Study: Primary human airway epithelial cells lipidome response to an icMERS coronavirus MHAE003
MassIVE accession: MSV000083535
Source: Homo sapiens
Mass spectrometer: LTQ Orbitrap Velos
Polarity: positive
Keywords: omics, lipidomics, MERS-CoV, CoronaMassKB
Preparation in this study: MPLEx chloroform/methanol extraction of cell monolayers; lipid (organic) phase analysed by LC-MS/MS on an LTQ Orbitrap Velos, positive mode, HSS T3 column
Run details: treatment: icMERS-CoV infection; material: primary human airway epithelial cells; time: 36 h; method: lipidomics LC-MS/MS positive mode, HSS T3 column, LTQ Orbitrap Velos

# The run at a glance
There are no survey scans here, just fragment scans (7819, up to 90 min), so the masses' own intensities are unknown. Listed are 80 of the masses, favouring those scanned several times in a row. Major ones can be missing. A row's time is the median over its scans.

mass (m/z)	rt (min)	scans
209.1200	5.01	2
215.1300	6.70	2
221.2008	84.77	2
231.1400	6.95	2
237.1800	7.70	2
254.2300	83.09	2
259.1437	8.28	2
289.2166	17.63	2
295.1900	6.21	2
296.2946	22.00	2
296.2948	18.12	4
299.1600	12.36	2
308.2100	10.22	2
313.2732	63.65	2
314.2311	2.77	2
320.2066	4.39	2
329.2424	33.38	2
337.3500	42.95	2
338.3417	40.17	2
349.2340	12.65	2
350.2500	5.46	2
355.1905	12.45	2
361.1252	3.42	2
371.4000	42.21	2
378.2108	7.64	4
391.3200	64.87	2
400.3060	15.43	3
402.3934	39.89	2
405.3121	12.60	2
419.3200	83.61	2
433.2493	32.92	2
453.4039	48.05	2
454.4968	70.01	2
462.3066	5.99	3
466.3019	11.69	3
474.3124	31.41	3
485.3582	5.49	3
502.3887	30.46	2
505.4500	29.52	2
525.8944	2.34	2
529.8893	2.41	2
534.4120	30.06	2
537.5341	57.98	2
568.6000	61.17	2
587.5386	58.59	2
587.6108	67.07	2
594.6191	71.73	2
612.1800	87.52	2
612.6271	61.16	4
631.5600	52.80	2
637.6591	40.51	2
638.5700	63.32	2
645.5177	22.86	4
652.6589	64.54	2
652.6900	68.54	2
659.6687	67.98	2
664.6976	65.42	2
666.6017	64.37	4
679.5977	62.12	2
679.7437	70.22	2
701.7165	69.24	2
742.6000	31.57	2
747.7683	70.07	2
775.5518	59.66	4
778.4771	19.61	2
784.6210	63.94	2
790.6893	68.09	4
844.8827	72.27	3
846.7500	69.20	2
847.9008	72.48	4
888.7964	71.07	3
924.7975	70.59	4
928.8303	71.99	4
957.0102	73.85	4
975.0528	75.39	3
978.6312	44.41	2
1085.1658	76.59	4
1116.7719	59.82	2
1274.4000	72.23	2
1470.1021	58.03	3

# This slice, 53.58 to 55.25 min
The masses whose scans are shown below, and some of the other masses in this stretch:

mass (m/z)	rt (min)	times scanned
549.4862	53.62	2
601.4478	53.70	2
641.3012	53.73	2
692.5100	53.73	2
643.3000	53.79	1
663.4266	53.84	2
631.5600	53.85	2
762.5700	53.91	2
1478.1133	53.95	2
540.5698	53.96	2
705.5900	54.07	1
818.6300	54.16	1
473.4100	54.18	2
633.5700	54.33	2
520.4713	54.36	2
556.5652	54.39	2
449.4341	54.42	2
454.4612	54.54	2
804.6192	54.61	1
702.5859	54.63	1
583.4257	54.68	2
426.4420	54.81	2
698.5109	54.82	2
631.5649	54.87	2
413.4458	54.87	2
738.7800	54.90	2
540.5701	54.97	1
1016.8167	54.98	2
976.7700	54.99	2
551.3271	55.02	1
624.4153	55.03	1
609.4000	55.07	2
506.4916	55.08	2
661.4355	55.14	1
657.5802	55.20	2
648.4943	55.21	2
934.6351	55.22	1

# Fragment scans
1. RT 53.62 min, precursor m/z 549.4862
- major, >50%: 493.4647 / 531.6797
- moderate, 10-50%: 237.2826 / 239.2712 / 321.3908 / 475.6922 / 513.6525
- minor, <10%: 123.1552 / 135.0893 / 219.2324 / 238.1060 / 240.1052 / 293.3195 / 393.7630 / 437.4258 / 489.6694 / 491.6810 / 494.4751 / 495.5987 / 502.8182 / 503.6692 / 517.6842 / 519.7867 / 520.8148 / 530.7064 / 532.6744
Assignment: Ion formula C35H65O4+; adduct and structure open. A better scan would help confirm this.

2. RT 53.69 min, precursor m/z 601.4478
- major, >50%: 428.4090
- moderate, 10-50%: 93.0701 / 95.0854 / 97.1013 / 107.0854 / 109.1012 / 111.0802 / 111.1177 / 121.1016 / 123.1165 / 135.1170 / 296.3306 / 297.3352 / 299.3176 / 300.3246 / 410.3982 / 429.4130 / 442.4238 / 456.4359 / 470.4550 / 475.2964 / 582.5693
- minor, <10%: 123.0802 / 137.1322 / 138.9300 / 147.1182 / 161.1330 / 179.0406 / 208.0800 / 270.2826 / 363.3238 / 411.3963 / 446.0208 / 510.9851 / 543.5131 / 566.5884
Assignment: Fragments with one fitting formula: 161.1330 C12H17+, 137.1322 C10H17+, 135.1170 C10H15+, 123.1165 C9H15+, 121.1016 C9H13+, 111.1177 C8H15+, 109.1012 C8H13+, 107.0854 C8H11+, 97.1013 C7H13+, 95.0854 C7H11+, 93.0701 C7H9+.

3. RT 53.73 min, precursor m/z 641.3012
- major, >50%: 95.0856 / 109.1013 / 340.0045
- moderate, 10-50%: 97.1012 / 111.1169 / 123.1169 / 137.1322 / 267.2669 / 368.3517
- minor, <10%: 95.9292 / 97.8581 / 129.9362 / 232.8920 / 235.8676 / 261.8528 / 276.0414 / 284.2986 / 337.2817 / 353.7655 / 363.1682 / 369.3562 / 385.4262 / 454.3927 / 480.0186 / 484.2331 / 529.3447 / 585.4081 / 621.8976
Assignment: Fragments with one fitting formula: 137.1322 C10H17+, 123.1169 C9H15+, 111.1169 C8H15+, 109.1013 C8H13+, 97.1012 C7H13+, 95.0856 C7H11+.

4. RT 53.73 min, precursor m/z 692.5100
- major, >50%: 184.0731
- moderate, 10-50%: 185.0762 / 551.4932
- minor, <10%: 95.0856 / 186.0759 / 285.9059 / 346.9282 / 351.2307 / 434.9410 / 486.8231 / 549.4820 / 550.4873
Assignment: Reads as inorganic or metal-containing ion. A better scan would help confirm this.

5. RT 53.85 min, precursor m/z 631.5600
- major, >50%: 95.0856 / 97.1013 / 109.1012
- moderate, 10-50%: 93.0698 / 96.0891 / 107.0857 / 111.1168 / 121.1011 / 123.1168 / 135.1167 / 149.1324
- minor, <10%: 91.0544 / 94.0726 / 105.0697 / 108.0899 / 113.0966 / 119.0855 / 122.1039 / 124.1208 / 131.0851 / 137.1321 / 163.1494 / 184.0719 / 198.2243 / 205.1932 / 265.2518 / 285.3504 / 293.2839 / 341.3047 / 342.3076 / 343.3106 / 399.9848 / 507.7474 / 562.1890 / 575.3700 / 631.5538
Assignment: Ion formula probably C41H75O4+.
Peak formulas, by exact mass: 91.0544 C7H7+; 93.0698 C7H9+; 95.0856 C7H11+; 97.1013 C7H13+; 105.0697 C8H9+; 107.0857 C8H11+; 109.1012 C8H13+; 111.1168 C8H15+; 113.0966 C7H13O+; 119.0855 C9H11+; 121.1011 C9H13+; 123.1168 C9H15+; 135.1167 C10H15+; 137.1321 C10H17+; 149.1324 C11H17+; 265.2518 C18H33O+; 293.2839 C20H37O+; 341.3047 C21H41O3+

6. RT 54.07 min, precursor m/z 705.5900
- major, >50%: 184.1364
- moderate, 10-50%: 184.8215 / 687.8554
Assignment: Ion formula probably C39H82N2O6P+.

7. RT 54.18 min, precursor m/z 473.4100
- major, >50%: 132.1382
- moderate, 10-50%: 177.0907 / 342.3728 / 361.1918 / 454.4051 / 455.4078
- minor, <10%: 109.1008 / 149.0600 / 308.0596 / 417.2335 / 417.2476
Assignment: Formula candidates: C30H53N2O2+, score 0.63. If right, neutral C30H52N2O2, [M+H]+. Assuming C30H53N2O2+: fragments: 342.3728 C22H48NO+, 177.0907 C11H13O2+, 132.1382 C7H18NO+.

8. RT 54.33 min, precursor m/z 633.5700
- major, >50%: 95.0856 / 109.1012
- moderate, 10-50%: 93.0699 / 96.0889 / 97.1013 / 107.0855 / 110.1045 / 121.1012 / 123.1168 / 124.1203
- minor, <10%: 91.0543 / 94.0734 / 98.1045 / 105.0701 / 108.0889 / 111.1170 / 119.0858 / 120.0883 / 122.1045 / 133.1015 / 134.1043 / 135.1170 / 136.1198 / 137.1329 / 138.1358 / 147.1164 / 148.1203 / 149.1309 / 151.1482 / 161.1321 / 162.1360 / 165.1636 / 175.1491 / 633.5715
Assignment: Fragments with one fitting formula: 137.1329 C10H17+, 135.1170 C10H15+, 133.1015 C10H13+, 123.1168 C9H15+, 121.1012 C9H13+, 119.0858 C9H11+, 111.1170 C8H15+, 109.1012 C8H13+, 107.0855 C8H11+, 105.0701 C8H9+, 97.1013 C7H13+, 95.0856 C7H11+, 93.0699 C7H9+, 91.0543 C7H7+.

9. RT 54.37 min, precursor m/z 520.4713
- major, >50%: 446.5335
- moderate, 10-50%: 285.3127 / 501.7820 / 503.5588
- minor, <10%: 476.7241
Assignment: Ion formula C33H62NO3+; adduct and structure open. A better scan would help confirm this.

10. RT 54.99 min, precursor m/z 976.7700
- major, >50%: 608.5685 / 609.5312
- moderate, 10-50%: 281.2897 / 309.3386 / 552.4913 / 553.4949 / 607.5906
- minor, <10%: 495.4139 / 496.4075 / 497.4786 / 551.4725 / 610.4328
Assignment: Ion formula probably C58H107NO8P+.
Peak formulas, by exact mass: 553.4949 C38H65O2+

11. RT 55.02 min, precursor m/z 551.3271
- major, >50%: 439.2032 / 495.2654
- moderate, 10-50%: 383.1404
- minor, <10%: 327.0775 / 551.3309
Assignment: [M+H]+ of C34H47O4P; a weak lead is bis(2,4-ditert-butylphenyl) phenyl phosphate, CC(C)(C)c1ccc(OP(=O)(Oc2ccccc2)Oc2ccc(C(C)(C)C)cc2C(C)(C)C)c(C(C)(C)C)c1 or something close to it.
Ranked candidates for C34H47O4P [M+H]+: bis(2,4-ditert-butylphenyl) phenyl phosphate, CC(C)(C)c1ccc(OP(=O)(Oc2ccccc2)Oc2ccc(C(C)(C)C)cc2C(C)(C)C)c(C(C)(C)C)c1 (34%); other (66%)
Peak formulas, by exact mass: 327.0775 C18H16O4P+; 383.1404 C22H24O4P+; 439.2032 C26H32O4P+; 495.2654 C30H40O4P+; 551.3309 precursor

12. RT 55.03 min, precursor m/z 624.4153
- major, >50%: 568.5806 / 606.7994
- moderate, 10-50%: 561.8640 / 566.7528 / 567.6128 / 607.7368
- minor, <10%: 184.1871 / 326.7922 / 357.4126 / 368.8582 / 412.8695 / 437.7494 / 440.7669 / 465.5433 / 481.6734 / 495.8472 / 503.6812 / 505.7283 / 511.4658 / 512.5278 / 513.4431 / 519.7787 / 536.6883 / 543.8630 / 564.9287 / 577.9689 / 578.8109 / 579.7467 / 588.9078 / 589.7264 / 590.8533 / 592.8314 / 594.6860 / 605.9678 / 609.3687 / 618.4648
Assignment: Ion formula probably C38H59NO4P+. This ion alone may not settle the call.

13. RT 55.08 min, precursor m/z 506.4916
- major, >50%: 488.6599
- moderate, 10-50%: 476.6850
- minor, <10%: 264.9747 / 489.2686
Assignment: Ion formula C33H64NO2+; adduct and structure open. A better scan would help confirm this. Much of the strong signal is not assigned to this ion.

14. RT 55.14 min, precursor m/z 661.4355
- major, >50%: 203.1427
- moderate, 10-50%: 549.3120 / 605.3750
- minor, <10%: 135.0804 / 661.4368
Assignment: Ion formula probably C42H62O4P+.
Ranked candidates for C42H61O4P [M+H]+: Cc1cc(CCCOp2oc3c(C(C)(C)C)cc(C(C)(C)C)cc3c3cc(C(C)(C)C)cc(C(C)(C)C)c3o2)cc(C(C)(C)C)c1O (43%); other (57%)
Peak formulas, by exact mass: 135.0804 C9H11O+; 203.1427 C14H19O+; 549.3120 C34H46O4P+; 605.3750 C38H54O4P+; 661.4368 precursor

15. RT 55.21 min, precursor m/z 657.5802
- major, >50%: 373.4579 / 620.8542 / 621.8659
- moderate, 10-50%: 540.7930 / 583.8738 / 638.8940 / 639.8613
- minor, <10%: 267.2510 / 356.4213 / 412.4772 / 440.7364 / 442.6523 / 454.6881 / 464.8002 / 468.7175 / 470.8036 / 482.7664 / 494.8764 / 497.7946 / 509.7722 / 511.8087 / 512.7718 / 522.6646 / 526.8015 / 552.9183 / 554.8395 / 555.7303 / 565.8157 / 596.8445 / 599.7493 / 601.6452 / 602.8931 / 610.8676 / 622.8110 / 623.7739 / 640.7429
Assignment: Ion formula probably C43H77O4+. A better scan would help confirm this.

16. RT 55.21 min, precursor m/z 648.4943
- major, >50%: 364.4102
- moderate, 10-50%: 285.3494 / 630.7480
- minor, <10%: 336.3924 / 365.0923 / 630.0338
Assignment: Ion formula C35H71NO7P+; adduct and structure open. A better scan would help confirm this.

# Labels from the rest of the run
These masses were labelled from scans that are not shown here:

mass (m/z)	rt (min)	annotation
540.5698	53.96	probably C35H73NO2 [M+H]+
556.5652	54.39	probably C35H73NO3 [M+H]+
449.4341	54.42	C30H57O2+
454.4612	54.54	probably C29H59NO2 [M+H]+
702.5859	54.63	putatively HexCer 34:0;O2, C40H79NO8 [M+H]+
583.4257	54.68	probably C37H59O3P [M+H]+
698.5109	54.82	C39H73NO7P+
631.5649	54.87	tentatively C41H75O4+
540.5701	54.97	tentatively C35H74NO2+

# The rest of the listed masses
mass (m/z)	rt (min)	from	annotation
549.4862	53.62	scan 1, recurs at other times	probably C35H65O4+ (perhaps background, or a peak's tail)
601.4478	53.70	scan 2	no label
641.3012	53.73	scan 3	no label
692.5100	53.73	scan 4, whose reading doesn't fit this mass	no label
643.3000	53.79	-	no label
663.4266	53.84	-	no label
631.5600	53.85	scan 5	tentatively C41H75O4+
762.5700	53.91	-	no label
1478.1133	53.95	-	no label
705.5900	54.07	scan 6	tentatively C39H82N2O6P+
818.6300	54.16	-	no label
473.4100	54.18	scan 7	no label
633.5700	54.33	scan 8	no label
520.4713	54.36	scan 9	probably C33H62NO3+
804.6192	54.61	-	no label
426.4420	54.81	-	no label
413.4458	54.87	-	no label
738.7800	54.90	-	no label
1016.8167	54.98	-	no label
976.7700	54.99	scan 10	tentatively C58H107NO8P+
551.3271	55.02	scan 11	tentatively bis(2,4-ditert-butylphenyl) phenyl phosphate or an isomer, C34H47O4P [M+H]+, usually a lab contaminant
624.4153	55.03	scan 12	tentatively C38H59NO4P+
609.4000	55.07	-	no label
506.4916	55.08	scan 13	probably C33H64NO2+ (the spectrum may be mixed)
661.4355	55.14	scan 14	tentatively C42H62O4P+
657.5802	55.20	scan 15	tentatively C43H77O4+
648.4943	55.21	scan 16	probably C35H71NO7P+
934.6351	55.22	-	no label